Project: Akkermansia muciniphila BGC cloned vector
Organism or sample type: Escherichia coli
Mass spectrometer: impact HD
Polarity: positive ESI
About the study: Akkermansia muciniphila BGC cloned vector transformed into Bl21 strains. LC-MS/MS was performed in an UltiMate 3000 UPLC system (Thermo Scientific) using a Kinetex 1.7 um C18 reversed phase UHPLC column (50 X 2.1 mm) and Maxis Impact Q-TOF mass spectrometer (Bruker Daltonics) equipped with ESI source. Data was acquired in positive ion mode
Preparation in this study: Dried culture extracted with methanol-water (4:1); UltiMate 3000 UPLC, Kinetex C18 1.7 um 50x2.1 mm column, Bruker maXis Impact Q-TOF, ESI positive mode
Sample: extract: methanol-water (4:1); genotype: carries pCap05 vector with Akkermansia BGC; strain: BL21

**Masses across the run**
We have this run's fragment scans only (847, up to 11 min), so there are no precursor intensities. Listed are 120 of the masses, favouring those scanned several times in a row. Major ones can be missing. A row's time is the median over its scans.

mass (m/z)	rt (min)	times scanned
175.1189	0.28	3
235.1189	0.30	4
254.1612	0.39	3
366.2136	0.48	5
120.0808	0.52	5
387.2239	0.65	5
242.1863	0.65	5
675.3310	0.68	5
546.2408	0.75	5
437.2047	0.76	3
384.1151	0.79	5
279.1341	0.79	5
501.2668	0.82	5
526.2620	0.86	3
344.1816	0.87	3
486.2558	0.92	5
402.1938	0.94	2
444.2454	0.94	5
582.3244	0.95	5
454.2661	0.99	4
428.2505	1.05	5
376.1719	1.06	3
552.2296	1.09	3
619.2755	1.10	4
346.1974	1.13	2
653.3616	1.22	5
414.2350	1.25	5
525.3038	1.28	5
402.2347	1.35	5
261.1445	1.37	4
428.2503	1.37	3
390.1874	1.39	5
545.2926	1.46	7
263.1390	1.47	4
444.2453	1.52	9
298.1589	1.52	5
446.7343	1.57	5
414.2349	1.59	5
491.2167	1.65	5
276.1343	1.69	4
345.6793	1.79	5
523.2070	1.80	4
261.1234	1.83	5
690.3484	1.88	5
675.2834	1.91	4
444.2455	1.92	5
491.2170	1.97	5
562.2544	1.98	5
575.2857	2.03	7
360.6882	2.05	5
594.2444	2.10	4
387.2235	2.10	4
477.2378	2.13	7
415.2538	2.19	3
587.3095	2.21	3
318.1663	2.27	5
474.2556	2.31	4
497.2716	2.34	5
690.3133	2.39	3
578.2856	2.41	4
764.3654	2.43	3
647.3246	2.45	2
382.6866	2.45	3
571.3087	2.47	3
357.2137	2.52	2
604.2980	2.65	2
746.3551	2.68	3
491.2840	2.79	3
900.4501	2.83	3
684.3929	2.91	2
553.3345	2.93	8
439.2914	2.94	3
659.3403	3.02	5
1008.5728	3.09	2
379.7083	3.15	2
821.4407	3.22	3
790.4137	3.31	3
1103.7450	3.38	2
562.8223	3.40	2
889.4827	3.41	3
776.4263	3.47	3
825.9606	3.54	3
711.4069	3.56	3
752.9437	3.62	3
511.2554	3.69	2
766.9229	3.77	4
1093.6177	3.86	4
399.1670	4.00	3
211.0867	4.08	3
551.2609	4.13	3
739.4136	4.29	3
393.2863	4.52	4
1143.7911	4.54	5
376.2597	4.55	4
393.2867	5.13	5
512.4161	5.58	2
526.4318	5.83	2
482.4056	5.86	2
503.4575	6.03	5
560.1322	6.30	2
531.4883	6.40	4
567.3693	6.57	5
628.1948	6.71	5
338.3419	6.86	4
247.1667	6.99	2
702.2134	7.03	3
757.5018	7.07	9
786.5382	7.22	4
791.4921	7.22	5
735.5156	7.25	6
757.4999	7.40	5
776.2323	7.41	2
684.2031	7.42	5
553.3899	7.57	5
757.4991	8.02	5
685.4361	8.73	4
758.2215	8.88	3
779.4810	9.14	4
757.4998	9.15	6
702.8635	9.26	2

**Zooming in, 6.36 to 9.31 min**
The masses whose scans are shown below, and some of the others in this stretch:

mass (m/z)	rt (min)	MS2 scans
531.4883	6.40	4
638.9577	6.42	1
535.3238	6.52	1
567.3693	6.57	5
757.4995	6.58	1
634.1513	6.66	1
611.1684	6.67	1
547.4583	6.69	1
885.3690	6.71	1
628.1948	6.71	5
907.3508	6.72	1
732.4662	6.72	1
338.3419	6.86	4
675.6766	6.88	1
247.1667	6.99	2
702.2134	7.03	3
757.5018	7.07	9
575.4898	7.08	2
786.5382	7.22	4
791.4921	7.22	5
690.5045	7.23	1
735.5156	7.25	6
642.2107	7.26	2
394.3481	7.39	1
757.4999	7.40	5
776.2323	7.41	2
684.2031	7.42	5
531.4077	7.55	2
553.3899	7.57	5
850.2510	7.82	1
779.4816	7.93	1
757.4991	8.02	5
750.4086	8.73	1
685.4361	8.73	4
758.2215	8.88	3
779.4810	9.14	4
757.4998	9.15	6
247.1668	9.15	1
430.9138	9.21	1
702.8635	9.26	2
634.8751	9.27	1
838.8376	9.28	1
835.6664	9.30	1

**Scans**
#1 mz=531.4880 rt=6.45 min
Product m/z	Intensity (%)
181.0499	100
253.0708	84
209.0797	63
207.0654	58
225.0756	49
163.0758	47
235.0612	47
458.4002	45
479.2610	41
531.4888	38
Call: No annotation.

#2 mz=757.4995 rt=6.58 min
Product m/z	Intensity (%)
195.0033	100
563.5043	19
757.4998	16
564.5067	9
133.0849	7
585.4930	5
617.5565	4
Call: Ion C39H75NaO10P+, likely [M+Na]+ of C39H75O10P; structure open. Likely class: Glycerophospholipids.
Peaks: 195.0033: C3H9NaO6P+; 757.4998: C39H75NaO10P+ (precursor)

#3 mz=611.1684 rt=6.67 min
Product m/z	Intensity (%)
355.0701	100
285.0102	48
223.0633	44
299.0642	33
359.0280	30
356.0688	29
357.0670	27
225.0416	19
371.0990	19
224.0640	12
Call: Reads as siloxane background ion.

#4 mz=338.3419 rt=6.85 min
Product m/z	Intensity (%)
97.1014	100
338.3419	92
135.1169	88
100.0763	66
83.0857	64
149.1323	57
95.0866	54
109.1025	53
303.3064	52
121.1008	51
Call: Composition C22H44NO+; not identified further.
Peaks: 83.0857: C6H11+; 95.0866: C7H11+; 97.1014: C7H13+; 100.0763: C5H10NO+; 121.1008: C9H13+; 135.1169: C10H15+; 149.1323: C11H17+; 303.3064: C22H39+; 338.3419: C22H44NO+ (precursor)

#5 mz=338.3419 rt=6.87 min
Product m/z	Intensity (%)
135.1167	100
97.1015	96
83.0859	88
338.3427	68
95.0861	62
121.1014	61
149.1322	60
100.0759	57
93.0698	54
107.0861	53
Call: Composition C22H44NO+; not identified further.
Peaks: 83.0859: C6H11+; 93.0698: C7H9+; 95.0861: C7H11+; 97.1015: C7H13+; 100.0759: C5H10NO+; 107.0861: C8H11+; 121.1014: C9H13+; 135.1167: C10H15+; 149.1322: C11H17+; 338.3427: C22H44NO+ (precursor)

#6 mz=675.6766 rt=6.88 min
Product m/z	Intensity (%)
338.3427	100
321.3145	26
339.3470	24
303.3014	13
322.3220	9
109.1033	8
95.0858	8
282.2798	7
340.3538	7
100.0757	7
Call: Composition C44H87N2O2+; not identified further.
Peaks: 95.0858: C7H11+; 100.0757: C5H10NO+; 282.2798: C18H36NO+; 303.3014: C17H39N2O2+; 321.3145: C22H41O+; 338.3427: C22H44NO+

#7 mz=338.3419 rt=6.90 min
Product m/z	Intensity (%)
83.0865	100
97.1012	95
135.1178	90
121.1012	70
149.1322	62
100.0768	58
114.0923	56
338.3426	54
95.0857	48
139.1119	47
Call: Composition C22H44NO+; not identified further.
Peaks: 83.0865: C6H11+; 95.0857: C7H11+; 97.1012: C7H13+; 100.0768: C5H10NO+; 114.0923: C6H12NO+; 121.1012: C9H13+; 135.1178: C10H15+; 139.1119: C9H15O+; 149.1322: C11H17+; 338.3426: C22H44NO+ (precursor)

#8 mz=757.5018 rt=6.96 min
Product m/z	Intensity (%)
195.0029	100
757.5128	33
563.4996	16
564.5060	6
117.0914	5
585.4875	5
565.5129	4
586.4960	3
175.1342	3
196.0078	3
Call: Ion C39H75NaO10P+, likely [M+Na]+ of C39H75O10P; structure open.
Peaks: 117.0914: C6H13O2+; 195.0029: C3H9NaO6P+; 563.4996: C34H68NaO4+

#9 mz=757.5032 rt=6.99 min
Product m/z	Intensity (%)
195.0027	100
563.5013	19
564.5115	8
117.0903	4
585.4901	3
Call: Ion C39H75NaO10P+, likely [M+Na]+ of C39H75O10P; structure open. Likely class: Glycerophospholipids.
Peaks: 117.0903: C6H13O2+; 195.0027: C3H9NaO6P+; 563.5013: C34H68NaO4+

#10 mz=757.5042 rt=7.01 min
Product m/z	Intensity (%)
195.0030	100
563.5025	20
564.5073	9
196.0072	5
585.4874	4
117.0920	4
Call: Ion C39H75NaO10P+, likely [M+Na]+ of C39H75O10P; structure open.
Peaks: 195.0030: C3H9NaO6P+

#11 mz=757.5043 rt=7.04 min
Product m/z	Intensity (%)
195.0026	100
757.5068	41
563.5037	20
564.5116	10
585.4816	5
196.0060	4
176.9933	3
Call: Ion C39H75NaO10P+, likely [M+Na]+ of C39H75O10P; structure open. Likely class: Glycerophospholipids.
Peaks: 195.0026: C3H9NaO6P+; 757.5068: C39H75NaO10P+ (precursor)

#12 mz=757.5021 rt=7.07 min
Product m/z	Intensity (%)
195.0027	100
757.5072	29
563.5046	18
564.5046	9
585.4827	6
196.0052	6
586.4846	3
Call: Ion C39H75NaO10P+, likely [M+Na]+ of C39H75O10P; structure open.
Peaks: 195.0027: C3H9NaO6P+; 757.5072: C39H75NaO10P+ (precursor)

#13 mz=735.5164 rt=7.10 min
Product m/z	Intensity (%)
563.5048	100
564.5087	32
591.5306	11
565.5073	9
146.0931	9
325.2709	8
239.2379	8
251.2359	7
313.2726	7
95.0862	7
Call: Best ion formula, uncertain: C39H76O10P+.
Peaks: 95.0862: C7H11+; 239.2379: C16H31O+; 563.5048: C36H67O4+

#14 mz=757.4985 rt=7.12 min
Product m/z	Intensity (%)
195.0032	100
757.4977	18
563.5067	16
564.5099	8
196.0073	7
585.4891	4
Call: Ion C39H75NaO10P+, likely [M+Na]+ of C39H75O10P; structure open. Likely class: Glycerophospholipids.
Peaks: 195.0032: C3H9NaO6P+; 563.5067: C36H67O4+; 757.4977: C39H75NaO10P+ (precursor)

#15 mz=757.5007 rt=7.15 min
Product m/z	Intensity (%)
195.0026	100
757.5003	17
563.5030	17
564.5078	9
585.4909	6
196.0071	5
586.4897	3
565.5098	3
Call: Ion C39H75NaO10P+, likely [M+Na]+ of C39H75O10P; structure open.
Peaks: 195.0026: C3H9NaO6P+; 585.4909: C38H65O4+; 757.5003: C39H75NaO10P+ (precursor)

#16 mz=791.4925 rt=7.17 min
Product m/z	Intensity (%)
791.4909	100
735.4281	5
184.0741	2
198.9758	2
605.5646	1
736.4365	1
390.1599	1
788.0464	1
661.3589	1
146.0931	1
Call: Losses from the precursor: C4H8 to 735.4281.

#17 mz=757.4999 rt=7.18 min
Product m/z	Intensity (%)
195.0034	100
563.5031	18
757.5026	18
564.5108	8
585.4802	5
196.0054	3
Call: Ion C39H75NaO10P+, likely [M+Na]+ of C39H75O10P; structure open.
Peaks: 195.0034: C3H9NaO6P+; 757.5026: C39H75NaO10P+ (precursor)

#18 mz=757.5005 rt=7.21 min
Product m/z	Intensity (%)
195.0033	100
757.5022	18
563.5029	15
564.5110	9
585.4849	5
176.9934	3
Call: Ion C39H75NaO10P+, likely [M+Na]+ of C39H75O10P; structure open.
Peaks: 195.0033: C3H9NaO6P+; 585.4849: C36H66NaO4+; 757.5022: C39H75NaO10P+ (precursor)

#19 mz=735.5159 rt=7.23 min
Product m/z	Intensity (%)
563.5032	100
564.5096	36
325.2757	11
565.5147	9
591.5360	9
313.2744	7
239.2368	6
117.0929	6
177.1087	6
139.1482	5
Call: Ion C39H76O10P+, likely [M+H]+ of C39H75O10P; structure open. Likely class: Glycerophospholipids.
Peaks: 139.1482: C10H19+; 239.2368: C16H31O+; 313.2744: C19H37O3+; 325.2757: C20H37O3+; 563.5032: C36H67O4+; 591.5360: C38H71O4+

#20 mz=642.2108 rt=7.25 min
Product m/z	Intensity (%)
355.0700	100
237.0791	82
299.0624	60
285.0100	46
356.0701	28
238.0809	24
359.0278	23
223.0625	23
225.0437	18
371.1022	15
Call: Reads as siloxane background ion.

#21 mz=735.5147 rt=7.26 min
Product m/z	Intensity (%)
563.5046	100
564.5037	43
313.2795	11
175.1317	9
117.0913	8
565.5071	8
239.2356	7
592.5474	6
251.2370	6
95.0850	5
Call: Ion C39H76O10P+, likely [M+H]+ of C39H75O10P; structure open.
Peaks: 95.0850: C7H11+; 117.0913: C6H13O2+; 251.2370: C17H31O+; 563.5046: C36H67O4+

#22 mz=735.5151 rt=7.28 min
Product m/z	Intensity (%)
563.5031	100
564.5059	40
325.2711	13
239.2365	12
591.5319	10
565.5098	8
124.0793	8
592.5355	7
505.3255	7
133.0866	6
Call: Ion C39H76O10P+, likely [M+H]+ of C39H75O10P; structure open.
Peaks: 239.2365: C16H31O+; 563.5031: C36H67O4+

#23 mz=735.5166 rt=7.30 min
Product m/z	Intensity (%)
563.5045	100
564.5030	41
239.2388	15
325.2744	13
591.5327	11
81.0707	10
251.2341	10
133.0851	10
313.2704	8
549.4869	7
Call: Ion C39H76O10P+, likely [M+H]+ of C39H75O10P; structure open. Likely class: Glycerophospholipids.
Peaks: 81.0707: C6H9+; 325.2744: C20H37O3+; 549.4869: C35H65O4+; 563.5045: C36H67O4+

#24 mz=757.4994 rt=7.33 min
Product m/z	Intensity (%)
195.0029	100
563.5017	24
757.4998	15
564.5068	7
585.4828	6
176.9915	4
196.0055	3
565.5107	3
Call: Ion C39H75NaO10P+, likely [M+Na]+ of C39H75O10P; structure open. Likely class: Glycerophospholipids.
Peaks: 195.0029: C3H9NaO6P+; 757.4998: C39H75NaO10P+ (precursor)

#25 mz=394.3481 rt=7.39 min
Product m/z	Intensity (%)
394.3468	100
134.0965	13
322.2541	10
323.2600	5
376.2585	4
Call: [M+H]+ of C28H43N; best candidate, uncertain: DODPA, CC(C)(C)CC(C)(C)c1ccc(Nc2ccc(C(C)(C)CC(C)(C)C)cc2)cc1.
Chance of each structure for C28H43N [M+H]+: DODPA, CC(C)(C)CC(C)(C)c1ccc(Nc2ccc(C(C)(C)CC(C)(C)C)cc2)cc1: 0.69; none of these: 0.31
Peaks: 134.0965: C9H12N+; 322.2541: C23H32N+; 323.2600: C23H33N+•; 394.3468: C28H44N+ (precursor)

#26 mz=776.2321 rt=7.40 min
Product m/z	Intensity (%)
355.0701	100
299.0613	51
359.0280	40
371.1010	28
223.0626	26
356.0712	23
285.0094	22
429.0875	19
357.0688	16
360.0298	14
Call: Reads as siloxane background ion.

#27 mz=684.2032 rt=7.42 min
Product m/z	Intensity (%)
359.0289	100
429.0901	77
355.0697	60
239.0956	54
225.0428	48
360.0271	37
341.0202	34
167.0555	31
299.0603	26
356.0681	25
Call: Reads as siloxane background ion.

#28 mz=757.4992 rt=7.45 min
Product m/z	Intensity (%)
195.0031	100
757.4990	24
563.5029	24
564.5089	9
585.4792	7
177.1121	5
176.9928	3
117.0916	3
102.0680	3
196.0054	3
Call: Ion C39H75NaO10P+, likely [M+Na]+ of C39H75O10P; structure open.
Peaks: 195.0031: C3H9NaO6P+; 757.4990: C39H75NaO10P+ (precursor)

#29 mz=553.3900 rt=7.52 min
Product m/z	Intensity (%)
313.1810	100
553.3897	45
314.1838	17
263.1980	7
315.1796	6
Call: Ion C30H58NaO5S+, likely [M+Na]+ of C30H58O5S; structure open.
Chance of each structure for C30H58O5S [M+Na]+: Didodecyl 3,3'-sulphinylbispropionate, CCCCCCCCCCCCOC(=O)CC[S+]([O-])CCC(=O)OCCCCCCCCCCCC: 0.37; none of these: 0.63
Peaks: 263.1980: C15H28NaO2+; 313.1810: C15H30NaO3S+; 553.3897: C30H58NaO5S+ (precursor)

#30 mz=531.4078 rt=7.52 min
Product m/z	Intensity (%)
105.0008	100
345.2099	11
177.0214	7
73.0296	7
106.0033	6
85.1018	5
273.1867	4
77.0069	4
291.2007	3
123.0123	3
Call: Appears at about the same time as scan 29, and together they fit one molecule, C30H58O5S, as [M+Na]+ there and [M+H]+ here. The ion is then C30H59O5S+.
Chance of each structure for C30H58O5S [M+H]+: Didodecyl 3,3'-sulphinylbispropionate, CCCCCCCCCCCCOC(=O)CC[S+]([O-])CCC(=O)OCCCCCCCCCCCC: 0.44; CCCCCCCCCCCCOC(=O)CCSCCC(=O)OCCCCCCC(O)CCCCC: 0.04; CCCCCCCCCCCCOC(=O)CCSCC(O)C(=O)OCCCCCCCCCCCC: 0.03; CCCCCCCCCCCCOC(=O)CCSCCC(=O)OCCCCCCCCCCCCO (in silico): 0.03; none of these: 0.46
Peaks: 85.1018: C6H13+; 105.0008: C3H5O2S+; 177.0214: C6H9O4S+; 345.2099: C18H33O4S+

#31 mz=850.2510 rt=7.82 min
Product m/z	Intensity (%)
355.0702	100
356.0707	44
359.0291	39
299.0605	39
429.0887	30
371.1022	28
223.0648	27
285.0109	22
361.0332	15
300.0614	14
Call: Reads as siloxane background ion.

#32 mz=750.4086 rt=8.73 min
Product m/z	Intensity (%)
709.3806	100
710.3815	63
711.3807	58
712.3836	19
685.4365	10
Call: No confident match or formula.

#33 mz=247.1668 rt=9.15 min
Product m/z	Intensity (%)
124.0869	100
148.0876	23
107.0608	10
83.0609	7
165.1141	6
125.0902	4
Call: Best ion formula, uncertain: C12H19N6+.
Peaks: 83.0609: C4H7N2+; 107.0608: C6H7N2+; 124.0869: C6H10N3+; 148.0876: C8H10N3+; 165.1141: C8H13N4+

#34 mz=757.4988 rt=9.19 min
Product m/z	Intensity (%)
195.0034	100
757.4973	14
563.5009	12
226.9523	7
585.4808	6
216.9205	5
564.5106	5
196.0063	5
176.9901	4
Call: Ion C39H75NaO10P+, likely [M+Na]+ of C39H75O10P; structure open.
Peaks: 195.0034: C3H9NaO6P+; 563.5009: C34H68NaO4+; 757.4973: C39H75NaO10P+ (precursor)

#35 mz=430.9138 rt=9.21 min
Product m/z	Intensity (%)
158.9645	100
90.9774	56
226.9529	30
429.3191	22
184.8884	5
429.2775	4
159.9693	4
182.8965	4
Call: Reads as salt cluster ion.

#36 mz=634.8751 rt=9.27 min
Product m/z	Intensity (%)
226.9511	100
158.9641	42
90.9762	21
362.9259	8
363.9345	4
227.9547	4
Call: Reads as salt cluster ion.

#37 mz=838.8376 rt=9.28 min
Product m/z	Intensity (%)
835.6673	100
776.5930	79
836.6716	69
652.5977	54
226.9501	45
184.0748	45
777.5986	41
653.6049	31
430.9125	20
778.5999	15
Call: Reads as salt cluster ion. This scan alone may not settle the call.

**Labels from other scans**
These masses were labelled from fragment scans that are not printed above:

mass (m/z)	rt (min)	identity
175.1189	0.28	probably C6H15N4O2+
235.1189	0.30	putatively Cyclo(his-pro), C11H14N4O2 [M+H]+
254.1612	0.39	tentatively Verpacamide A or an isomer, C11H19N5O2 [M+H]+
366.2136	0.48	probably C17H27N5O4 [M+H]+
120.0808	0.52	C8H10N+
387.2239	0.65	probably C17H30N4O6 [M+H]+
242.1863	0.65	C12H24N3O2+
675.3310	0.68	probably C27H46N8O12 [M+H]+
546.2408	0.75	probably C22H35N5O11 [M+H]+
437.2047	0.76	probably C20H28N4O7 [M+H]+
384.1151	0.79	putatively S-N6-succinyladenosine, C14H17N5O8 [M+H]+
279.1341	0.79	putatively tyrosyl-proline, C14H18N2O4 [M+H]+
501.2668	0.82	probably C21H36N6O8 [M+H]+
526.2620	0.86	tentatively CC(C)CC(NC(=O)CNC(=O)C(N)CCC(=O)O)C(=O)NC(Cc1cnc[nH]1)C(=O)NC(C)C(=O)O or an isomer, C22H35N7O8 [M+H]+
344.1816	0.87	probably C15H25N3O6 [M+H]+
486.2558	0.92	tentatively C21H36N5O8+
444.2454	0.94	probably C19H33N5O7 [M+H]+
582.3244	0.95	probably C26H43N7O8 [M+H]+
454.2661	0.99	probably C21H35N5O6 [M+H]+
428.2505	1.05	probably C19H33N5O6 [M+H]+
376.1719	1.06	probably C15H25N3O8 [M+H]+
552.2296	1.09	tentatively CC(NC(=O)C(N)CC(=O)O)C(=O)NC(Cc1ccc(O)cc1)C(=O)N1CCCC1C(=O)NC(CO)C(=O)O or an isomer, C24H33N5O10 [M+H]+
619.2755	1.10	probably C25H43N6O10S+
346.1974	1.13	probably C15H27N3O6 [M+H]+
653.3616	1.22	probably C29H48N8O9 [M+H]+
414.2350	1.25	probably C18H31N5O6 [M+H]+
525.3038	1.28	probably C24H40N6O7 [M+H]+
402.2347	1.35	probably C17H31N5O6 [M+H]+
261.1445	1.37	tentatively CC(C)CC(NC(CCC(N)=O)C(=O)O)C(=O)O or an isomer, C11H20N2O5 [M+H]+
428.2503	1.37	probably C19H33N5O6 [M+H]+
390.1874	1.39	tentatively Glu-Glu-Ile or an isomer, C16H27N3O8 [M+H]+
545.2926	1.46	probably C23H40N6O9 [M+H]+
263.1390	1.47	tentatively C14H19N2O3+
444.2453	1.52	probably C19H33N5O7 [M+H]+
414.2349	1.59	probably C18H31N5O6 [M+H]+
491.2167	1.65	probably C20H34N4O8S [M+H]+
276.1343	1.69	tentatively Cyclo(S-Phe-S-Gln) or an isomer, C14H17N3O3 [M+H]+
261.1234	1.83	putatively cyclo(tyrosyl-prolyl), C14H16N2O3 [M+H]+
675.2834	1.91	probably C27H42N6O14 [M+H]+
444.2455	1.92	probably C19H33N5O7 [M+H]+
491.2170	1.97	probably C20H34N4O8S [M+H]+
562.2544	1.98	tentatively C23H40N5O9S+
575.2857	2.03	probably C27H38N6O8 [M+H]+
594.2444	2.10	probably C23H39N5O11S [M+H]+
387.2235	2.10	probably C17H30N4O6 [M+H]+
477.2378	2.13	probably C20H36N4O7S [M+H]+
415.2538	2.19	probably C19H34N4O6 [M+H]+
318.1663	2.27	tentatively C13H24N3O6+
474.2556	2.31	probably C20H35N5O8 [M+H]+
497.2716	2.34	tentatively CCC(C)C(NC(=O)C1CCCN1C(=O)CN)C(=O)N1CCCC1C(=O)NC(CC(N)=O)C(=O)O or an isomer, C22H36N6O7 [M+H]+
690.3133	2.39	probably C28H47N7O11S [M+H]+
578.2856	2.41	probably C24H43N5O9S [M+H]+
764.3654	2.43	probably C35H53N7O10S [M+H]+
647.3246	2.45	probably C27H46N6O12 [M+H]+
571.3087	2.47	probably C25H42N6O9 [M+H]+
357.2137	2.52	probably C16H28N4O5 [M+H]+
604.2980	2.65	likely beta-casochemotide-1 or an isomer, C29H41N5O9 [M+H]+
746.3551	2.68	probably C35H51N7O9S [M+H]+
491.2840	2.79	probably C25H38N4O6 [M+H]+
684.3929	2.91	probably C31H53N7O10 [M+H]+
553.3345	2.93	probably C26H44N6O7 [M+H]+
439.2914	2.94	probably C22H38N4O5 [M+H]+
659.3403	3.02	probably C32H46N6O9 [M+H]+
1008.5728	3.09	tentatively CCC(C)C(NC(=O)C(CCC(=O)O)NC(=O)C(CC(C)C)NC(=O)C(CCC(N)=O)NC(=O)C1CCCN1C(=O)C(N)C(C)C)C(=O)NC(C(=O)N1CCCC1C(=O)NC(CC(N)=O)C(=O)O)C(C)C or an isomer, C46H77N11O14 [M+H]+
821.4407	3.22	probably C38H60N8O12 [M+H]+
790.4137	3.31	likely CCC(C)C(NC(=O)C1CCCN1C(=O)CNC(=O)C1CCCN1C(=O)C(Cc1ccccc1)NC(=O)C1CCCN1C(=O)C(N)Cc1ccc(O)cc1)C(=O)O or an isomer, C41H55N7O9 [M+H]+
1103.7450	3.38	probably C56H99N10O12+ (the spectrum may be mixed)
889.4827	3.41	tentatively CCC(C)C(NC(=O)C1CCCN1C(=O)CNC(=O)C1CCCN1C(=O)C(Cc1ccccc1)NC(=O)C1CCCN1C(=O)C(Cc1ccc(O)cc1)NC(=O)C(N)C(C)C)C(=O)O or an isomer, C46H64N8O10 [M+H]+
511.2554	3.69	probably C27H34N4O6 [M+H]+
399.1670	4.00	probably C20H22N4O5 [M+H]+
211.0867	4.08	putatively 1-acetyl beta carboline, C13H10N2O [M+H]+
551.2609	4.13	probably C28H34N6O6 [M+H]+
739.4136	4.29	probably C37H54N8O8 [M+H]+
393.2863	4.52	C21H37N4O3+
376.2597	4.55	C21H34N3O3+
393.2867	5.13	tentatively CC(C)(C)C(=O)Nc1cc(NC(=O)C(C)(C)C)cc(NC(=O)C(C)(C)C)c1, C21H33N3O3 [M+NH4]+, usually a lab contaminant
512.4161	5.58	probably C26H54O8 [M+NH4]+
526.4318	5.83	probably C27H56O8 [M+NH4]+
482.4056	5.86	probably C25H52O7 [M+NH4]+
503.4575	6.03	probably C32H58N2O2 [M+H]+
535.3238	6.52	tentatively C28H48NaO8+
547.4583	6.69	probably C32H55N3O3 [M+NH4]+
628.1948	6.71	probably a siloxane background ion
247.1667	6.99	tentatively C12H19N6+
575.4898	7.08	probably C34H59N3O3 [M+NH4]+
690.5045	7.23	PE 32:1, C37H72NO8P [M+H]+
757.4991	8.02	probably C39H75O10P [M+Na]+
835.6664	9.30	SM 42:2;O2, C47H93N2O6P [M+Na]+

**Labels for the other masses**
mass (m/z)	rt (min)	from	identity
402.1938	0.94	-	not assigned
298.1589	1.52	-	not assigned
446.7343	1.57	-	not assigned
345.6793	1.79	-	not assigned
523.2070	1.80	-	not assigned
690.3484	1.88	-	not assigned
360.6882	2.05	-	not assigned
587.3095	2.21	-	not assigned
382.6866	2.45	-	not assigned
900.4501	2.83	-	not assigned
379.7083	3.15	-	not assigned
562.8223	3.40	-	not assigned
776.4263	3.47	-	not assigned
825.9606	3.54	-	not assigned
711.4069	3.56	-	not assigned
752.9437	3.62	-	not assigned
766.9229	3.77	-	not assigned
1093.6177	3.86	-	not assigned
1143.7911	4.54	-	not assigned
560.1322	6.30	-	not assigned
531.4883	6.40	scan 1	not assigned
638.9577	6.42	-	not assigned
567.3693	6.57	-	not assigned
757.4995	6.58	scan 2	probably C39H75O10P [M+Na]+
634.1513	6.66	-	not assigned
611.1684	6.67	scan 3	probably a siloxane background ion
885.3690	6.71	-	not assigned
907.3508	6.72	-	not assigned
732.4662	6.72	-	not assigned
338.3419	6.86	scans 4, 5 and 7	C22H44NO+
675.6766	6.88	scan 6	C44H87N2O2+
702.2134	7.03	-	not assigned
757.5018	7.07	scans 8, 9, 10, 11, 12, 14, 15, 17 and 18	probably C39H75O10P [M+Na]+
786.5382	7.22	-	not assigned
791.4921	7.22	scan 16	not assigned
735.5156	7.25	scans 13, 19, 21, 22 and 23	probably C39H75O10P [M+H]+
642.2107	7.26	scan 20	probably a siloxane background ion
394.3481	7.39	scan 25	tentatively DODPA, C28H43N [M+H]+, usually a lab contaminant
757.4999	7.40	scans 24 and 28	probably C39H75O10P [M+Na]+
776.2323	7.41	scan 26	probably a siloxane background ion
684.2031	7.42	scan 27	probably a siloxane background ion
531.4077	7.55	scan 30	probably C30H58O5S [M+H]+
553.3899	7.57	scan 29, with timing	probably [M+Na]+ of the molecule that gives 531.4077 (C30H58O5S)
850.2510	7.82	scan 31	probably a siloxane background ion
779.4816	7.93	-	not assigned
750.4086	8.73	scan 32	not assigned
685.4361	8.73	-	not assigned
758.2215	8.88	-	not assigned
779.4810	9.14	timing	probably [M+2Na-H]+ of the molecule that gives 757.4998 (C39H75O10P)
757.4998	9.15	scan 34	probably C39H75O10P [M+Na]+
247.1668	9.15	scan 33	tentatively C12H19N6+
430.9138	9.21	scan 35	probably a salt cluster ion
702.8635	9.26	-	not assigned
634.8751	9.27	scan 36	probably a salt cluster ion
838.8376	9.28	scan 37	probably a salt cluster ion

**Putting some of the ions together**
- At 7.55 min, 2 masses probably come from one molecule, C30H58O5S: 531.4077 [M+H]+ and 553.3899 [M+Na]+.
- At 9.15 min, 2 masses probably come from one molecule, C39H75O10P: 757.4998 [M+Na]+ and 779.4810 [M+2Na-H]+.